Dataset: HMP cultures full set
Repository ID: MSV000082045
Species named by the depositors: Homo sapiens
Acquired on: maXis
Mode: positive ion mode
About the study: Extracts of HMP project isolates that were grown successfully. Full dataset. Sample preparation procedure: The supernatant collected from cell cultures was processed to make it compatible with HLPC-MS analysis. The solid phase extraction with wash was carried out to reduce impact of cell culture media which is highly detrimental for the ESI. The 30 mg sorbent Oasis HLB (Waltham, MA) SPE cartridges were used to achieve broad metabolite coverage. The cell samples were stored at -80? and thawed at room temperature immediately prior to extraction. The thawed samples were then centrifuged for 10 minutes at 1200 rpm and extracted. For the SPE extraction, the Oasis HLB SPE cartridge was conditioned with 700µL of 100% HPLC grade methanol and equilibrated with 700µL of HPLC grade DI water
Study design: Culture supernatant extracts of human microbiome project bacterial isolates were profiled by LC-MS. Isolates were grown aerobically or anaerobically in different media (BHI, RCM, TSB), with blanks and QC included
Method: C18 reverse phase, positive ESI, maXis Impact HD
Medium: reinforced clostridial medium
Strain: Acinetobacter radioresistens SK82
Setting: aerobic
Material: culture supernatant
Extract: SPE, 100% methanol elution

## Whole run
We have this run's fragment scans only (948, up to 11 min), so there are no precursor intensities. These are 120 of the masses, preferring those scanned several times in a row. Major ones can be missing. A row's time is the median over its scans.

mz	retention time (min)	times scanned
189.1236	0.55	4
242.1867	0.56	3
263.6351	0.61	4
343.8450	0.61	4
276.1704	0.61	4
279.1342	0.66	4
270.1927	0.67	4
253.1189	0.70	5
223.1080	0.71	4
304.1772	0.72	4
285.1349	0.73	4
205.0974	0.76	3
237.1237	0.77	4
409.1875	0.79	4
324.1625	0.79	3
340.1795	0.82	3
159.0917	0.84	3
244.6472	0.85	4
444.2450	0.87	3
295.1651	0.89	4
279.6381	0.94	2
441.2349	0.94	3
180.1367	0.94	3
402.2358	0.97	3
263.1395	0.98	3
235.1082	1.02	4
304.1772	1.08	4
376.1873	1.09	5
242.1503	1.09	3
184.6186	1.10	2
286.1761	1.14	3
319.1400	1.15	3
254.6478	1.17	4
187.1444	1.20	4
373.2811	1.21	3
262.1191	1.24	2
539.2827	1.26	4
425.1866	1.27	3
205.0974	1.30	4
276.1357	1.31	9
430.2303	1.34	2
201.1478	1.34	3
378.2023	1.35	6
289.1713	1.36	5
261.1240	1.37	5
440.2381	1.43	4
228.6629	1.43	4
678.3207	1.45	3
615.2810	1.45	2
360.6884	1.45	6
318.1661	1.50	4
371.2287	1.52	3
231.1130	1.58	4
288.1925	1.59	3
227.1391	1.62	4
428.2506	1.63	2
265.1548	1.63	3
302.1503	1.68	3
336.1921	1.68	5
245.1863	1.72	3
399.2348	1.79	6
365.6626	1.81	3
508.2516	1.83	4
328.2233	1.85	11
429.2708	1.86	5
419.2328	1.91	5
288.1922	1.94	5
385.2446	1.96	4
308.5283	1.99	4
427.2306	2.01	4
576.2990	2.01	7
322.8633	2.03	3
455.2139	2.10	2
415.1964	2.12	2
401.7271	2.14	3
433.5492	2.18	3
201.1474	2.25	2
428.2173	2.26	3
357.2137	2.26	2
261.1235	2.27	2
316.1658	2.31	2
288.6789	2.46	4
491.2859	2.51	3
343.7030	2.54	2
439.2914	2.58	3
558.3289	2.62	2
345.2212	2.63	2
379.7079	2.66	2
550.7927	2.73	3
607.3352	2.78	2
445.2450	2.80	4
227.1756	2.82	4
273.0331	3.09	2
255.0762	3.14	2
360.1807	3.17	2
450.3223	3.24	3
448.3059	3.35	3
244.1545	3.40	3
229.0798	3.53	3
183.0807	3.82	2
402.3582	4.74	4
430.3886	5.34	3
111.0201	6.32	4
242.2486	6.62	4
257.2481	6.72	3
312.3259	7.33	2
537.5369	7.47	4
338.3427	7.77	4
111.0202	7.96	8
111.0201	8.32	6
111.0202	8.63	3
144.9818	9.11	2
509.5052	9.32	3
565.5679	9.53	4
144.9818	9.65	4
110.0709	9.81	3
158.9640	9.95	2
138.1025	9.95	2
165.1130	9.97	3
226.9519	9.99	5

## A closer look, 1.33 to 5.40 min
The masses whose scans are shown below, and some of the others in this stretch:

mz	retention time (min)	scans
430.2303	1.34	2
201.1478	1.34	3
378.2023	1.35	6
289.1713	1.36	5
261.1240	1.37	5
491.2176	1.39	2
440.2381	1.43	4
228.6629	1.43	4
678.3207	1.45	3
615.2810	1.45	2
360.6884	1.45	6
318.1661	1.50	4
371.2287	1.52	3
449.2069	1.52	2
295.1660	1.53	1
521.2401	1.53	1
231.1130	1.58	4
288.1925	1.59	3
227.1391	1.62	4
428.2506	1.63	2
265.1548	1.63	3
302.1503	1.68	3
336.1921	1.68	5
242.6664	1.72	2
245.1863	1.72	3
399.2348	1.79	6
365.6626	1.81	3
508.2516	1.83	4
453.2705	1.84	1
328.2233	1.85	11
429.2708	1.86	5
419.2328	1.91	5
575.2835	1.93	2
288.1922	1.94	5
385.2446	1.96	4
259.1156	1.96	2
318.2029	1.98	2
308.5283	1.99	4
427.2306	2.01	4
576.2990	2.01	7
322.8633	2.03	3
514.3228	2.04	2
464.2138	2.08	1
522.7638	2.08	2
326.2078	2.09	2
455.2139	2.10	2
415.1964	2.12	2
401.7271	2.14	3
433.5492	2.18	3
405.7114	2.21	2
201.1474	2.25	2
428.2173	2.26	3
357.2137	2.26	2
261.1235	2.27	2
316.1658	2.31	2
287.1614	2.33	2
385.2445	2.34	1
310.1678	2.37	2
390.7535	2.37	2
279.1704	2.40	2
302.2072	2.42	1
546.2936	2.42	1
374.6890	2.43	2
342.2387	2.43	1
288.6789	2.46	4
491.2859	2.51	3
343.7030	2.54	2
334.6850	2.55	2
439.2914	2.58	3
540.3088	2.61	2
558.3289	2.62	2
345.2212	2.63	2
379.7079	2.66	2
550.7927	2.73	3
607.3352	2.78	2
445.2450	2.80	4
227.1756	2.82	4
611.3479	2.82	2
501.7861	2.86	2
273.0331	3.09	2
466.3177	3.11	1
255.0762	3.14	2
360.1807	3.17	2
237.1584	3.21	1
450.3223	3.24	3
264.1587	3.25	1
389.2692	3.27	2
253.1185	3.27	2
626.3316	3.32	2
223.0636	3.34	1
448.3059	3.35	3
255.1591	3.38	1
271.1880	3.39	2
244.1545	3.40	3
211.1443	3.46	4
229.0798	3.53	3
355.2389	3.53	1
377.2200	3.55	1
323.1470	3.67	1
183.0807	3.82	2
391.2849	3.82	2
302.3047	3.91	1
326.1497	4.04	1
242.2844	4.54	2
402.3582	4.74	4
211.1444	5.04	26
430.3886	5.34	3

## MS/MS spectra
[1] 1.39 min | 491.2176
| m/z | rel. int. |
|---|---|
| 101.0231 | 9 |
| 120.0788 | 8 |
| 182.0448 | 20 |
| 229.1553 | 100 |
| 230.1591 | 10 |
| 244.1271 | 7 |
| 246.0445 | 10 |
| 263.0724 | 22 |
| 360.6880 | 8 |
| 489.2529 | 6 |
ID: Likely formula C20H34N4O8S ([M+H]+, ion C20H35N4O8S+). Class: Polypeptides.
Peak assignments: 101.0231: C4H5O3+ | 182.0448: C8H8NO4+ | 229.1553: C11H21N2O3+ | 263.0724: C14H15O3S+

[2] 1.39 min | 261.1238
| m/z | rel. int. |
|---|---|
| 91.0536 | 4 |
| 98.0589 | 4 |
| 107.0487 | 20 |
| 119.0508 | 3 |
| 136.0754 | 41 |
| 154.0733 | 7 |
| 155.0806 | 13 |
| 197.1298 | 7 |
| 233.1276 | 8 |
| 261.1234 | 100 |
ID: Formula C14H16N2O3, ion [M+H]+. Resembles cyclo(tyrosyl-prolyl) (O=C1C(Cc2ccc(O)cc2)N=C(O)C2CCCN12) but not peak for peak; possibly an isomer. (Carboxylic acids and derivatives).
Peak assignments: 91.0536: C7H7+ (loss of C7H10N2O3) | 98.0589: C5H8NO+ (loss of C9H9NO2) | 107.0487: C7H7O+ (loss of C7H10N2O2) | 136.0754: C8H10NO+ (loss of C6H7NO2) | 154.0733: C7H10N2O2+• | 155.0806: C7H11N2O2+ (loss of C7H6O) | 233.1276: C13H17N2O2+ (loss of CO) | 261.1234: C14H17N2O3+ precursor

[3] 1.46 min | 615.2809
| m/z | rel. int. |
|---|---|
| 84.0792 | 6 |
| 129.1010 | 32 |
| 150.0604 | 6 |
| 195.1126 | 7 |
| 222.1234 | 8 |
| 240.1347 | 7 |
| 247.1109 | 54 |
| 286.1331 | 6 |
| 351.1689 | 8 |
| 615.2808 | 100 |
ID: Likely formula C26H42N6O9S ([M+H]+, ion C26H43N6O9S+). Class: Polypeptides.
Peak assignments: 195.1126: C10H15N2O2+ | 222.1234: C11H16N3O2+ | 240.1347: C11H18N3O3+ | 351.1689: C13H27N4O5S+ | 615.2808: C26H43N6O9S+ precursor
Possible structures for C26H42N6O9S [M+H]+ (probability): CSCCC(NC(=O)C1CCCN1C(=O)C(CCC(=O)O)NC(=O)C(CCCCN)NC(=O)C1CCC(=O)N1)C(=O)O (in silico): 23% | other: 77%

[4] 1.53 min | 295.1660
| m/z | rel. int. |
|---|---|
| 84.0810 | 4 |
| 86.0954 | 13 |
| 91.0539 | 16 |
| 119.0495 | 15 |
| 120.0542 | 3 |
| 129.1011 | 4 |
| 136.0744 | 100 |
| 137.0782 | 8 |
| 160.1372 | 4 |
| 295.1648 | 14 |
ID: [M+H]+ of C15H22N2O4: H-Tyr-Leu-OH, CC(C)CC(NC(=O)C(N)Cc1ccc(O)cc1)C(=O)O, or an isomer much like it. Class: Carboxylic acids and derivatives.
Peak assignments: 84.0810: C5H10N+ | 86.0954: C5H12N+ | 91.0539: C7H7+ | 119.0495: C8H7O+ (loss of C7H16N2O3) | 136.0744: C8H10NO+ (loss of C7H13NO3) | 295.1648: C15H23N2O4+ precursor
Possible structures for C15H22N2O4 [M+H]+ (probability): H-Tyr-Leu-OH, CC(C)CC(NC(=O)C(N)Cc1ccc(O)cc1)C(=O)O: 38% | H-Tyr-Ile-OH, CCC(C)C(NC(=O)C(N)Cc1ccc(O)cc1)C(=O)O: 9% | other: 53%

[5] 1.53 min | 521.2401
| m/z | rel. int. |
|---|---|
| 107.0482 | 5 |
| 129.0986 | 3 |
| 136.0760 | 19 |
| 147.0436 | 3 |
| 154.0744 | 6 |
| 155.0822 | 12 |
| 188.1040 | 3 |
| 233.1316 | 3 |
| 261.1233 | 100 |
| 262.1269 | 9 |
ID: Composition C28H33N4O6+; not identified further. Class: Carboxylic acids and derivatives.
Peak assignments: 107.0482: C7H7O+ | 136.0760: C8H10NO+ | 155.0822: C7H11N2O2+ | 261.1233: C14H17N2O3+

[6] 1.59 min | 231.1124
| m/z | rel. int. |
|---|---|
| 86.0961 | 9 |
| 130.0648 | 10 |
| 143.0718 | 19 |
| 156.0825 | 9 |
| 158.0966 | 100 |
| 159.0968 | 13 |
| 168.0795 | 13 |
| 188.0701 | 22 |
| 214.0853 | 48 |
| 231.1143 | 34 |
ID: Formula C13H14N2O2, ion [M+H]+. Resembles Tetrahydroharman-3-carboxylic acid (CC1NC(C(=O)O)Cc2c1[nH]c1ccccc21) but not peak for peak; possibly an isomer. Belongs to Alkaloids and derivatives / Harmala alkaloids.
Peak assignments: 130.0648: C9H8N+ (loss of C4H7NO2) | 143.0718: C10H9N+• | 158.0966: C11H12N+ (loss of C2H3NO2) | 168.0795: C12H10N+ (loss of CH5NO2) | 188.0701: C11H10NO2+ (loss of C2H5N) | 214.0853: C13H12NO2+ (loss of NH3) | 231.1143: C13H15N2O2+ precursor

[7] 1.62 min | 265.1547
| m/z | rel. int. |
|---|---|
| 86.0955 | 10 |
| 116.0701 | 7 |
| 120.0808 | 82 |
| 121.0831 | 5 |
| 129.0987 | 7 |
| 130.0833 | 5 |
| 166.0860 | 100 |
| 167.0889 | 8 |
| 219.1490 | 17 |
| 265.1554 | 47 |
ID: Likely formula C14H20N2O3 ([M+H]+, ion C14H21N2O3+). Class: Carboxylic acids and derivatives.
Peak assignments: 86.0955: C5H12N+ (loss of C9H9NO3) | 116.0701: C5H10NO2+ (loss of C9H11NO) | 166.0860: C9H12NO2+ (loss of C5H9NO) | 219.1490: C13H19N2O+ (loss of CH2O2) | 265.1554: C14H21N2O3+ precursor

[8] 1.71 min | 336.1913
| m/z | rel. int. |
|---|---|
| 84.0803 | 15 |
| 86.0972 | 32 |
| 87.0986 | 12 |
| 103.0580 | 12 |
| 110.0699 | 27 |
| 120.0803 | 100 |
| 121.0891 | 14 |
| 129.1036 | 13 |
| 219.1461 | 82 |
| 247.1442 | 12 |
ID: Likely formula C17H25N3O4 ([M+H]+, ion C17H26N3O4+).
Peak assignments: 84.0803: C5H10N+ | 86.0972: C5H12N+ | 110.0699: C5H8N3+ | 121.0891: C8H11N+• | 247.1442: C14H19N2O2+ (loss of C3H7NO2)

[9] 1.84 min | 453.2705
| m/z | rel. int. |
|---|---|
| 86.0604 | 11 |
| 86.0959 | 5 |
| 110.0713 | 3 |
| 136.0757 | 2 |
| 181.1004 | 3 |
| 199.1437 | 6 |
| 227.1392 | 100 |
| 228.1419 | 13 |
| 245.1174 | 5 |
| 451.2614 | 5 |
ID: Composition C22H37N4O6+; not identified further. Class: Carboxylic acids and derivatives.
Peak assignments: 86.0604: C4H8NO+ | 86.0959: C5H12N+ | 199.1437: C10H19N2O2+ | 227.1392: C11H19N2O3+ | 245.1174: C15H17O3+

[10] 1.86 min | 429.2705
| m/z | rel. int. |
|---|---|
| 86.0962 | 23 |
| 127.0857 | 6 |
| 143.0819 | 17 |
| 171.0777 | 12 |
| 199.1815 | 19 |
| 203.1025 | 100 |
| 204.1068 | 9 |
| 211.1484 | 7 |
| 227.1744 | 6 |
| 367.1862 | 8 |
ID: Likely formula C20H36N4O6 ([M+H]+, ion C20H37N4O6+).
Peak assignments: 86.0962: C5H12N+ | 127.0857: C6H11N2O+ | 143.0819: C6H11N2O2+ | 171.0777: C10H9N3+• | 199.1815: C11H23N2O+ | 203.1025: C8H15N2O4+ | 211.1484: C16H19+ | 227.1744: C12H23N2O2+

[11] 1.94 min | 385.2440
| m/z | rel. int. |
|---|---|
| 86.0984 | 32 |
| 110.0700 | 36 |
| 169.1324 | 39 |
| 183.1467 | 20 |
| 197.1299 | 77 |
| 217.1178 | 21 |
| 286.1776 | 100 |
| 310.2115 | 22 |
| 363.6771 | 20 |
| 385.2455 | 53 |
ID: Likely formula C18H32N4O5 ([M+H]+, ion C18H33N4O5+). Class: Polypeptides.
Peak assignments: 110.0700: C5H8N3+ | 169.1324: C9H17N2O+ | 217.1178: C9H17N2O4+ (loss of C9H16N2O) | 310.2115: C16H28N3O3+ (loss of C2H5NO2) | 385.2455: C18H33N4O5+ precursor
Possible structures for C18H32N4O5 [M+H]+ (probability): CC(C)CC(NC(=O)C1CCCN1C(=O)C(N)C(C)C)C(=O)NCC(=O)O (in silico): 15% | CCC(C)C(NC(=O)C1CCCN1C(=O)C(N)C(C)C)C(=O)NCC(=O)O (in silico): 4% | other: 81%

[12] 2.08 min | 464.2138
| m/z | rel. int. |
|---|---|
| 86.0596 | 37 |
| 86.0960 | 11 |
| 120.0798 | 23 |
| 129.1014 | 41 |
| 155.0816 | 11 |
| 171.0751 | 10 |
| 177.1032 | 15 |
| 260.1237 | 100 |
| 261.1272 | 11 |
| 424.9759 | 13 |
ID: Likely formula C21H29N5O7 ([M+H]+, ion C21H30N5O7+). Class: Carboxylic acids and derivatives.
Peak assignments: 86.0596: C4H8NO+ | 86.0960: C5H12N+ | 155.0816: C7H11N2O2+ | 171.0751: C7H11N2O3+ | 260.1237: C10H18N3O5+
Possible structures for C21H29N5O7 [M+H]+ (probability): CC(NC(=O)CNC(=O)C1CC(O)CN1C(=O)C(Cc1ccccc1)NC(=O)CN)C(=O)O (in silico): 18% | other: 82%

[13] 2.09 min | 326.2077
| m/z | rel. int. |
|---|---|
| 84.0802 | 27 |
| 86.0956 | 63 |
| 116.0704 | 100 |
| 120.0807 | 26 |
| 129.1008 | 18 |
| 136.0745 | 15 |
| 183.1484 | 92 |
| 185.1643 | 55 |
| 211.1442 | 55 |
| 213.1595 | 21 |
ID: Likely formula C16H27N3O4 ([M+H]+, ion C16H28N3O4+).
Peak assignments: 84.0802: C5H10N+ | 86.0956: C5H12N+ | 116.0704: C5H10NO2+ | 136.0745: C8H10NO+ (loss of C8H18N2O3) | 183.1484: C10H19N2O+ (loss of C6H9NO3) | 185.1643: C10H21N2O+ (loss of C6H7NO3) | 211.1442: C11H19N2O2+ (loss of C5H9NO2) | 213.1595: C11H21N2O2+ (loss of C5H7NO2)
Possible structures for C16H27N3O4 [M+H]+ (probability): Pro-Ile-Pro, CCC(C)C(NC(=O)C1CCCN1)C(=O)N1CCCC1C(=O)O: 22% | Pro-Leu-Pro, CC(C)CC(NC(=O)C1CCCN1)C(=O)N1CCCC1C(=O)O: 11% | Ile-Pro-Pro, CCC(C)C(N)C(=O)N1CCCC1C(=O)N1CCCC1C(=O)O: 7% | other: 60%

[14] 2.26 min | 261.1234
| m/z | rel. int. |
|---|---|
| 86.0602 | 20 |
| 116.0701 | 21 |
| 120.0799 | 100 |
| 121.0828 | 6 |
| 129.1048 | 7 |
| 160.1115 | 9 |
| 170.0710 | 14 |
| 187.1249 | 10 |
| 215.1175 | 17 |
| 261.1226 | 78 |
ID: Composition C14H17N2O3+; not identified further. Class: Carboxylic acids and derivatives.
Peak assignments: 86.0602: C4H8NO+ (loss of C10H9NO2) | 116.0701: C5H10NO2+ (loss of C9H7NO) | 160.1115: C11H14N+ (loss of C3H3NO3) | 170.0710: C12H10O+• | 215.1175: C13H15N2O+ (loss of CH2O2) | 261.1226: C14H17N2O3+ precursor

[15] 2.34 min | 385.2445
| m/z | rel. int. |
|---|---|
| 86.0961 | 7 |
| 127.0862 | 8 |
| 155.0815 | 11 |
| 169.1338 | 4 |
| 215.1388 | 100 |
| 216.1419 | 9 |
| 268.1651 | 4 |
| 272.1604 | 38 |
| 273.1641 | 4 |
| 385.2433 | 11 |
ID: Likely formula C18H32N4O5 ([M+H]+, ion C18H33N4O5+). Class: Polypeptides.
Peak assignments: 86.0961: C5H12N+ | 127.0862: C6H11N2O+ | 155.0815: C7H11N2O2+ | 169.1338: C9H17N2O+ | 215.1388: C10H19N2O3+ (loss of C8H14N2O2) | 272.1604: C12H22N3O4+ (loss of C6H11NO) | 385.2433: C18H33N4O5+ precursor
Possible structures for C18H32N4O5 [M+H]+ (probability): CCC(C)C(N)C(=O)NCC(=O)N1CCCC1C(=O)NC(C(=O)O)C(C)C (in silico): 11% | CC(C)CC(N)C(=O)NCC(=O)N1CCCC1C(=O)NC(C(=O)O)C(C)C (in silico): 11% | other: 78%

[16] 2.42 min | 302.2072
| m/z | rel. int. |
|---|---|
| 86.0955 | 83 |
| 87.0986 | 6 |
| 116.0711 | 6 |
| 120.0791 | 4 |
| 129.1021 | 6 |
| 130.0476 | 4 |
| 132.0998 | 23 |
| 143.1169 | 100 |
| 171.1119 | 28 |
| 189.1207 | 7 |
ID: Likely formula C14H27N3O4 ([M+H]+, ion C14H28N3O4+).
Peak assignments: 86.0955: C5H12N+ | 116.0711: C5H10NO2+ (loss of C9H18N2O2) | 143.1169: C7H15N2O+ (loss of C7H13NO3) | 171.1119: C8H15N2O2+ (loss of C6H13NO2)
Possible structures for C14H27N3O4 [M+H]+ (probability): Gly-Ile-Ile, CCC(C)C(NC(=O)C(NC(=O)CN)C(C)CC)C(=O)O: 17% | Gly-Leu-Ile, CCC(C)C(NC(=O)C(CC(C)C)NC(=O)CN)C(=O)O: 5% | Gly-Ile-Leu, CCC(C)C(NC(=O)CN)C(=O)NC(CC(C)C)C(=O)O: 4% | other: 74%

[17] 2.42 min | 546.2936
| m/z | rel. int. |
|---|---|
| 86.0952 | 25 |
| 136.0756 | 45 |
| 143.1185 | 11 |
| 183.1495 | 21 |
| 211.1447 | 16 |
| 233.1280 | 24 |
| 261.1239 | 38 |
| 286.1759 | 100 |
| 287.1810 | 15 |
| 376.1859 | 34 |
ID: Likely formula C27H39N5O7 ([M+H]+, ion C27H40N5O7+). Class: Polypeptides.
Peak assignments: 86.0952: C5H12N+ | 136.0756: C8H10NO+ | 143.1185: C7H15N2O+ | 183.1495: C10H19N2O+ | 211.1447: C11H19N2O2+ | 233.1280: C13H17N2O2+ | 261.1239: C14H17N2O3+ | 286.1759: C13H24N3O4+ | 376.1859: C19H26N3O5+ (loss of C8H14N2O2)

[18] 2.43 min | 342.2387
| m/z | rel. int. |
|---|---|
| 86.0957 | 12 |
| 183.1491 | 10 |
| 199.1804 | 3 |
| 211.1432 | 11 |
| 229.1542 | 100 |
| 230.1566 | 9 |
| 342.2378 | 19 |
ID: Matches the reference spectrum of diprotin A. Formula C17H31N3O4, ion [M+H]+, structure CCC(C)C(N)C(=O)N1CCCC1C(=O)NC(C(=O)O)C(C)CC. Isomers are not excluded. Compound class: Organic acids and derivatives > Carboxylic acids and derivatives.
Peak assignments: 86.0957: C5H12N+ | 183.1491: C10H19N2O+ (loss of C7H13NO3) | 211.1432: C11H19N2O2+ (loss of C6H13NO2) | 229.1542: C11H21N2O3+ (loss of C6H11NO) | 342.2378: C17H32N3O4+ precursor

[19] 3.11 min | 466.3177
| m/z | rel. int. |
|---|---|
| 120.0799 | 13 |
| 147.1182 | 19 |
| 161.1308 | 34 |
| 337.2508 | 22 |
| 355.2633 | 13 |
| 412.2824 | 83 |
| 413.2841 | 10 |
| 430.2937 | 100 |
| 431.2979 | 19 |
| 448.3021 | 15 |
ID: [M+H]+ of C26H43NO6; a weak lead is glycohyocholic acid, CC(CCC(=O)NCC(=O)O)C1CCC2C3C(O)C(O)C4CC(O)CCC4(C)C3CCC12C or something close to it. Class: Steroids and steroid derivatives.
Peak assignments: 161.1308: C12H17+ | 337.2508: C24H33O+ | 355.2633: C24H35O2+ | 412.2824: C26H38NO3+ (loss of 3 H2O) | 430.2937: C26H40NO4+ (loss of 2 H2O) | 448.3021: C26H42NO5+ (loss of H2O)

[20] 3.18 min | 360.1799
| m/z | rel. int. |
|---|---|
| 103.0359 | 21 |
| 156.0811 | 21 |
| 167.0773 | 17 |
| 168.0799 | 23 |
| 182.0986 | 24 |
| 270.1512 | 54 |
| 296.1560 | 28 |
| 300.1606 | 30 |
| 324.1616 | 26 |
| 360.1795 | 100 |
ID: Ion formula probably C20H26NO5+.

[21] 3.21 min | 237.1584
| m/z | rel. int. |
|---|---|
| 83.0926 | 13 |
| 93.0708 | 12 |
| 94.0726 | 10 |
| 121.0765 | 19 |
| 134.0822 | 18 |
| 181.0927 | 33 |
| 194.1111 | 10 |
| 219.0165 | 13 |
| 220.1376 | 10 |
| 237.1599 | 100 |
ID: Composition C13H21N2O2+; not identified further. This scan alone may not settle the call.

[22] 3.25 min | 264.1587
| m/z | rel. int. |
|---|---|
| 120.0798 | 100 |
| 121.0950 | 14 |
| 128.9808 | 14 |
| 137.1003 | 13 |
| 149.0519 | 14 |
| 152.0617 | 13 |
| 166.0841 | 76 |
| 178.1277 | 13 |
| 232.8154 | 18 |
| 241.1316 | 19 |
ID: Likely formula C15H21NO3 ([M+H]+, ion C15H22NO3+). Some main peaks are unassigned, so the spectrum may be mixed.

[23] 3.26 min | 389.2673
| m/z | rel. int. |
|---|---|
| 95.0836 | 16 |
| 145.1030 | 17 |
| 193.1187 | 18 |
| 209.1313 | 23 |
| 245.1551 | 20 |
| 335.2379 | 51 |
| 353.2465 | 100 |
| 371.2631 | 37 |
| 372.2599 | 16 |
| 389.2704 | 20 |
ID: Composition C24H37O4+; not identified further.

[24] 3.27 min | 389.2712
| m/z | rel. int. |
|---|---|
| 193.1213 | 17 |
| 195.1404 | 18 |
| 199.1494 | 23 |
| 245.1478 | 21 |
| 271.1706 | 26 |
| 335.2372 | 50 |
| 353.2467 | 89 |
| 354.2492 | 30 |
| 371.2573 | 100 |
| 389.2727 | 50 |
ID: Neutral losses: 3 H2O to 335.2372.

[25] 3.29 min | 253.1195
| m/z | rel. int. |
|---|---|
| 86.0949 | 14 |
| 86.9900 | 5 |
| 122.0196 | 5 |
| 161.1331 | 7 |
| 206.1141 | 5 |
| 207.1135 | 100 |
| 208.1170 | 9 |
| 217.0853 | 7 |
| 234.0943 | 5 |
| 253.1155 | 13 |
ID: Likely formula C12H16N2O4 ([M+H]+, ion C12H17N2O4+). This scan alone may not settle the call.
Peak assignments: 207.1135: C11H15N2O2+ (loss of CH2O2) | 253.1155: C12H17N2O4+ precursor

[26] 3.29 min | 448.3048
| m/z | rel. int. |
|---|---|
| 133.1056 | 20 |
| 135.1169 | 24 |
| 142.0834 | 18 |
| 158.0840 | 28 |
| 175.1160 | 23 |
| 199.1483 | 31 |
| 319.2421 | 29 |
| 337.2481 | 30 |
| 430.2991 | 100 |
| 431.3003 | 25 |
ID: Composition C26H42NO5+; not identified further.

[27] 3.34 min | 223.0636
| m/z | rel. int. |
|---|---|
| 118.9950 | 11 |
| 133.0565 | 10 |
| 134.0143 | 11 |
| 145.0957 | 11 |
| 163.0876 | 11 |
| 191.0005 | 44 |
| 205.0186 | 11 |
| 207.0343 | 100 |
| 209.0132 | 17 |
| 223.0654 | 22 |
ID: Likely siloxane background ion. This scan alone may not settle the call.

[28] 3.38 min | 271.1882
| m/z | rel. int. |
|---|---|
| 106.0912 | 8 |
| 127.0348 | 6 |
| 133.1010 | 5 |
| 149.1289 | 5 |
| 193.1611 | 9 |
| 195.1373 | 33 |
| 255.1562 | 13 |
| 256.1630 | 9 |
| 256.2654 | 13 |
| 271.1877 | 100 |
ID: No annotation.

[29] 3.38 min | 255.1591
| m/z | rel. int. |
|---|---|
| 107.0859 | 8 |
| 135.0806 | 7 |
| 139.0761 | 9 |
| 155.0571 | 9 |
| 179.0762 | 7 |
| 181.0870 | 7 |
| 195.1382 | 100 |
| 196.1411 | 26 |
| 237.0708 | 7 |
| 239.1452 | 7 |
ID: Ion formula probably C14H23O4+.
Peak assignments: 107.0859: C8H11+ (loss of C6H12O4) | 135.0806: C9H11O+ (loss of C5H12O3) | 139.0761: C8H11O2+ (loss of C6H12O2) | 195.1382: C12H19O2+ (loss of C2H4O2)

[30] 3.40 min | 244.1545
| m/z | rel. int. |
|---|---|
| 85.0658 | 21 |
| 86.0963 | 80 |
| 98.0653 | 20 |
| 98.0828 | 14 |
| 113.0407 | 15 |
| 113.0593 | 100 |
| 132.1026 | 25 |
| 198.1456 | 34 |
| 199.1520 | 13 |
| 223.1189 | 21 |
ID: Composition C12H22NO4+; not identified further. Class: Carboxylic acids and derivatives. This scan alone may not settle the call.
Peak assignments: 85.0658: C5H9O+ (loss of C7H13NO3) | 86.0963: C5H12N+ (loss of C7H10O4) | 113.0593: C6H9O2+ (loss of C6H13NO2) | 132.1026: C6H14NO2+ (loss of C6H8O2)

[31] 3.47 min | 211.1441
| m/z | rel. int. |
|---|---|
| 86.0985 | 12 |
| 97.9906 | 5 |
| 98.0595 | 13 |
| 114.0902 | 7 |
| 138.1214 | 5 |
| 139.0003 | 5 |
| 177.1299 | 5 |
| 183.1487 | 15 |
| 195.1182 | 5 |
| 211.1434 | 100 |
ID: [M+H]+ of C11H18N2O2; a weak lead is Cyclo(proline-leucine), CC(C)CC1NC(=O)C2CCCN2C1=O or something close to it.

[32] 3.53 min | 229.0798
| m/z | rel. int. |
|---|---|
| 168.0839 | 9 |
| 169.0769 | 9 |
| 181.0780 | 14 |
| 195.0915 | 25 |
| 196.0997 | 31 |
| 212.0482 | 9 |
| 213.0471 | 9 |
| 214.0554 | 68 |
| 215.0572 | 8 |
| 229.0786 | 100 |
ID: Likely formula C13H12N2S ([M+H]+, ion C13H13N2S+). This scan alone may not settle the call.
Peak assignments: 195.0915: C13H11N2+ (loss of H2S) | 196.0997: C13H12N2+• | 213.0471: C12H9N2S+ (loss of CH4) | 214.0554: C12H10N2S+• | 229.0786: C13H13N2S+ precursor

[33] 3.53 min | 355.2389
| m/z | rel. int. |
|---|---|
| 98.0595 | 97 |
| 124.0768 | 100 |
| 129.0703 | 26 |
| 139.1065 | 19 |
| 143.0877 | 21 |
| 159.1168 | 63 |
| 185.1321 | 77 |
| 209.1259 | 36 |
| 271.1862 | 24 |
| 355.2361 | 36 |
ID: Likely formula C22H30N2O2 ([M+H]+, ion C22H31N2O2+).

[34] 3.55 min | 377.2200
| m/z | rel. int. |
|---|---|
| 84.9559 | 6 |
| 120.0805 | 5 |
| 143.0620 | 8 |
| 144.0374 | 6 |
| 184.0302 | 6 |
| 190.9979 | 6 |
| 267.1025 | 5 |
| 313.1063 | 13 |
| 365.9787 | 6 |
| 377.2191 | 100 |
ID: Comes out with scan 33, and the two masses fit one molecule, C22H30N2O2, as [M+H]+ there and [M+Na]+ here. So this ion is probably C22H30N2NaO2+.

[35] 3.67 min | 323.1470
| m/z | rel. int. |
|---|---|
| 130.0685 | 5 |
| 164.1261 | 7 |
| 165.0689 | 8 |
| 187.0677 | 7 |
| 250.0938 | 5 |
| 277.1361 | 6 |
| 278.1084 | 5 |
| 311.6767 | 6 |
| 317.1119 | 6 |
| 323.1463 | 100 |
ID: Ion formula probably C15H24NaO6+. Another ion of the same compound would help confirm this.

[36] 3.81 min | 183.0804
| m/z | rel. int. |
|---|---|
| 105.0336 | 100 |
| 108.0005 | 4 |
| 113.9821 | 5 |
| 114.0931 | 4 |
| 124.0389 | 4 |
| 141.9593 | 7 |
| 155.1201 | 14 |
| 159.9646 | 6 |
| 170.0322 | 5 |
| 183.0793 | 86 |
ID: Likely Benzophenone, O=C(c1ccccc1)c1ccccc1 (C13H10O, [M+H]+). Class: Benzene and substituted derivatives. This scan alone may not settle the call.
Peak assignments: 105.0336: C7H5O+ benzoyl | 183.0793: C13H11O+ precursor
Possible structures for C13H10O [M+H]+ (probability): Benzophenone, O=C(c1ccccc1)c1ccccc1: 87% | other: 13%

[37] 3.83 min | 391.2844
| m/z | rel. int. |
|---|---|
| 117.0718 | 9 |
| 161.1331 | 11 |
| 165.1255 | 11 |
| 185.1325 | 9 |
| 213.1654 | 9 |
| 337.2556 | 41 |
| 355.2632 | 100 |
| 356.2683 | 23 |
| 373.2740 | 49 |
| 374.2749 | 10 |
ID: Composition C24H39O4+; not identified further. Class: Steroids and steroid derivatives. This scan alone may not settle the call.
Peak assignments: 161.1331: C12H17+ | 185.1325: C14H17+ | 355.2632: C24H35O2+ (loss of 2 H2O) | 373.2740: C24H37O3+ (loss of H2O)

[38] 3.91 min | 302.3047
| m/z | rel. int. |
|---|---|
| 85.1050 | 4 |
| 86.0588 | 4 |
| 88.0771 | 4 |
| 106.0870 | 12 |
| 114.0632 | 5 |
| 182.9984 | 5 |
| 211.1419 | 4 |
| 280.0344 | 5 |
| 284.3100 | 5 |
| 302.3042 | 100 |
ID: Composition C18H40NO2+; not identified further.

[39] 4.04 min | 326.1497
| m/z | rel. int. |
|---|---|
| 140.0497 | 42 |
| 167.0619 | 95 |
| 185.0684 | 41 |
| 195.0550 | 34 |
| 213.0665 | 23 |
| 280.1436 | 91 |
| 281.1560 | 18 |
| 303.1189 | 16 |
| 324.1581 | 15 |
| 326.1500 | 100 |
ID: Likely formula C18H19N3O3 ([M+H]+, ion C18H20N3O3+).

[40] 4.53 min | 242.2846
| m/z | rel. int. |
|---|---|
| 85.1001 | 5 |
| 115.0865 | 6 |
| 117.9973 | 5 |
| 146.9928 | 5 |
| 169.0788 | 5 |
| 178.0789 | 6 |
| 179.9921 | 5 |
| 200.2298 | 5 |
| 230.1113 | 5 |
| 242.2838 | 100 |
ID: Ion formula probably C16H36N+.

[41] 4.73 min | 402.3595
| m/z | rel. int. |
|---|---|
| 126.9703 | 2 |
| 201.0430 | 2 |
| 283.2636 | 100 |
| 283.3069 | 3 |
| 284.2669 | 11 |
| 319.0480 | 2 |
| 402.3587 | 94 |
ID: Ion formula probably C23H48NO4+. This scan alone may not settle the call.
Peak assignments: 283.2636: C18H35O2+ (loss of C5H13NO2) | 402.3587: C23H48NO4+ precursor

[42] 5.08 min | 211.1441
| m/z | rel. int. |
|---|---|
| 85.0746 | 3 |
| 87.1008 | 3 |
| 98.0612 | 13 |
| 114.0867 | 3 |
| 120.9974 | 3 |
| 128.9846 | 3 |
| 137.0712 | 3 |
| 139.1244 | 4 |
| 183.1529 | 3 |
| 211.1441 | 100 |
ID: Composition C11H19N2O2+; not identified further.

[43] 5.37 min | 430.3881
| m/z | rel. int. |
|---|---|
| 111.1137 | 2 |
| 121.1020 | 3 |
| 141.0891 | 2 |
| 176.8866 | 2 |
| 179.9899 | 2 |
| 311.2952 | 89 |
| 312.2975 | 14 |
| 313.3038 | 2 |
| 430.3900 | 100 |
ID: Composition C25H52NO4+; not identified further. This scan alone may not settle the call.
Peak assignments: 311.2952: C20H39O2+ (loss of C5H13NO2) | 430.3900: C25H52NO4+ precursor
Possible structures for C25H52NO4 [M]+ (probability): bis(2-hydroxyethyl)-methyl-(2-octadecanoyloxyethyl)azanium, CCCCCCCCCCCCCCCCCC(=O)OCC[N+](C)(CCO)CCO: 35% | other: 65%

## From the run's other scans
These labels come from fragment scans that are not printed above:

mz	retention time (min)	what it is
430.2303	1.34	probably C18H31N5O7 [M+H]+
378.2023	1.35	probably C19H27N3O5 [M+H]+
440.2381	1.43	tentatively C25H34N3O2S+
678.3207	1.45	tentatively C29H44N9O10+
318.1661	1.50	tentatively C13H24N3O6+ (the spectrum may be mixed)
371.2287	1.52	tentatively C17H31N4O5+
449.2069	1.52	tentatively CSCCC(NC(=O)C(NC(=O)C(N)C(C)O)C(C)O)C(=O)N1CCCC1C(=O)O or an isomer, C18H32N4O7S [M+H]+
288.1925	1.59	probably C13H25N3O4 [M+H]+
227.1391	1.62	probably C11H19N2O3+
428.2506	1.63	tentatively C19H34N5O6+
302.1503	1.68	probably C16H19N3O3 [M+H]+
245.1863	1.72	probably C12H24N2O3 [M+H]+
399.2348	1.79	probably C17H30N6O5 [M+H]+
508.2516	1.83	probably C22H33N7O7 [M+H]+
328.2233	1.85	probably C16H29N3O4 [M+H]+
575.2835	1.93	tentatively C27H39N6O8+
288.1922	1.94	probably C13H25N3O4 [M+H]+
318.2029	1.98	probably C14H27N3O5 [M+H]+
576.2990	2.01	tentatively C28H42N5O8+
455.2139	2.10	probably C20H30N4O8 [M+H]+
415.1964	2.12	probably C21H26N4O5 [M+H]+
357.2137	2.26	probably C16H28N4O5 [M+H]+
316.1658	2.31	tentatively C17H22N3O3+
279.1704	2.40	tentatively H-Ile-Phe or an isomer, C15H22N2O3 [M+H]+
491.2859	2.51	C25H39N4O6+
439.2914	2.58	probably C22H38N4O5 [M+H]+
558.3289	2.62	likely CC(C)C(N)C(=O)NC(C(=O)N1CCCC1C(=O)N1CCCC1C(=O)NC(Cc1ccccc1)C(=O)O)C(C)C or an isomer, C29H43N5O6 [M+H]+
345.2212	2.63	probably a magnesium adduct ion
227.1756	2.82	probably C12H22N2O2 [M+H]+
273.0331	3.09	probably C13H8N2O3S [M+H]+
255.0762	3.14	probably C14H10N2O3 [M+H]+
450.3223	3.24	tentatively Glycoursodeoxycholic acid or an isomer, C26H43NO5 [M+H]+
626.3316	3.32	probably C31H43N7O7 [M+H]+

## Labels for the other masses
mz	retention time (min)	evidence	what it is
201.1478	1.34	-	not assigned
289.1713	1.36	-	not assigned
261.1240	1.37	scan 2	tentatively cyclo(tyrosyl-prolyl) or an isomer, C14H16N2O3 [M+H]+
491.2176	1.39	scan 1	probably C20H34N4O8S [M+H]+
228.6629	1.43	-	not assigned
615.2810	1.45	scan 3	probably C26H42N6O9S [M+H]+
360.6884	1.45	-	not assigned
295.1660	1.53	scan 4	H-Tyr-Leu-OH or an isomer, C15H22N2O4 [M+H]+
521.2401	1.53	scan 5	C28H33N4O6+
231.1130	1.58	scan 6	tentatively Tetrahydroharman-3-carboxylic acid or an isomer, C13H14N2O2 [M+H]+
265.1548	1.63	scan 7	probably C14H20N2O3 [M+H]+
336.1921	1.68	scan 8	probably C17H25N3O4 [M+H]+
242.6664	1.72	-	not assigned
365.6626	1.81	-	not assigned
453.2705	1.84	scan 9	C22H37N4O6+
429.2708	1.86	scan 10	probably C20H36N4O6 [M+H]+
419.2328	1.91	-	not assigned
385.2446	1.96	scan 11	probably C18H32N4O5 [M+H]+
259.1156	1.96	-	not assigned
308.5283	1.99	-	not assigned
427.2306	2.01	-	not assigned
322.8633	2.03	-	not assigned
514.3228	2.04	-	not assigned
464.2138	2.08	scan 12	probably C21H29N5O7 [M+H]+
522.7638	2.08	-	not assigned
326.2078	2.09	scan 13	probably C16H27N3O4 [M+H]+
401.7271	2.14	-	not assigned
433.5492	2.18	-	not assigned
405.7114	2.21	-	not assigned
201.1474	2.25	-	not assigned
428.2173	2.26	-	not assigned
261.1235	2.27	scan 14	C14H17N2O3+
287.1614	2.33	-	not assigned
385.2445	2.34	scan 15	probably C18H32N4O5 [M+H]+
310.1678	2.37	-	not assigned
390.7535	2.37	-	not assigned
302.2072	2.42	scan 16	probably C14H27N3O4 [M+H]+
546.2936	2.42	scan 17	probably C27H39N5O7 [M+H]+
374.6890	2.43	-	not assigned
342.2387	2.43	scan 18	putatively diprotin A or an isomer, C17H31N3O4 [M+H]+
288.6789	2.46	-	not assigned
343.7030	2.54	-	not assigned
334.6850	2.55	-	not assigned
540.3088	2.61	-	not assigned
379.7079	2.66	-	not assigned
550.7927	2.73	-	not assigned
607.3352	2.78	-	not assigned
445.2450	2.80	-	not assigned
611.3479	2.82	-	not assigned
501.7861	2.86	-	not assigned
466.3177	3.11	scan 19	tentatively glycohyocholic acid or an isomer, C26H43NO6 [M+H]+
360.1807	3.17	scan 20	tentatively C20H26NO5+
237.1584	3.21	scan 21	probably C13H21N2O2+
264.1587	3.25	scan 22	probably C15H21NO3 [M+H]+ (the spectrum may be mixed)
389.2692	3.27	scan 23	probably C24H37O4+
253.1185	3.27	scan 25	probably C12H16N2O4 [M+H]+
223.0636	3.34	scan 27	probably a siloxane background ion
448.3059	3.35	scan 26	probably C26H42NO5+
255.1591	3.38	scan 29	tentatively C14H23O4+
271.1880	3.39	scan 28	not assigned
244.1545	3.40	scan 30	probably C12H22NO4+
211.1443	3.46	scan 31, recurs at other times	tentatively Cyclo(proline-leucine) or an isomer, C11H18N2O2 [M+H]+ (perhaps background, or a peak's tail)
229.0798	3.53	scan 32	probably C13H12N2S [M+H]+
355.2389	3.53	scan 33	probably C22H30N2O2 [M+H]+
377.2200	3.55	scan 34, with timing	probably [M+Na]+ of the molecule that gives 355.2389 (C22H30N2O2)
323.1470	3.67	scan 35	tentatively C15H24NaO6+
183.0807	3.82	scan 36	likely Benzophenone, C13H10O [M+H]+, usually a lab contaminant
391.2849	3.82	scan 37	probably C24H39O4+
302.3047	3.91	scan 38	probably C18H40NO2+
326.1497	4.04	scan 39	probably C18H19N3O3 [M+H]+
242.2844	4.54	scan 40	tentatively C16H36N+
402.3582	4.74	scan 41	tentatively C23H48NO4+
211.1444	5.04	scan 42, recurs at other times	probably C11H19N2O2+ (perhaps background, or a peak's tail)
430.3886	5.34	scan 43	probably C25H52NO4+

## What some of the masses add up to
- At 3.53 min, 2 masses probably come from one molecule, C22H30N2O2: 355.2389 [M+H]+ and 377.2200 [M+Na]+.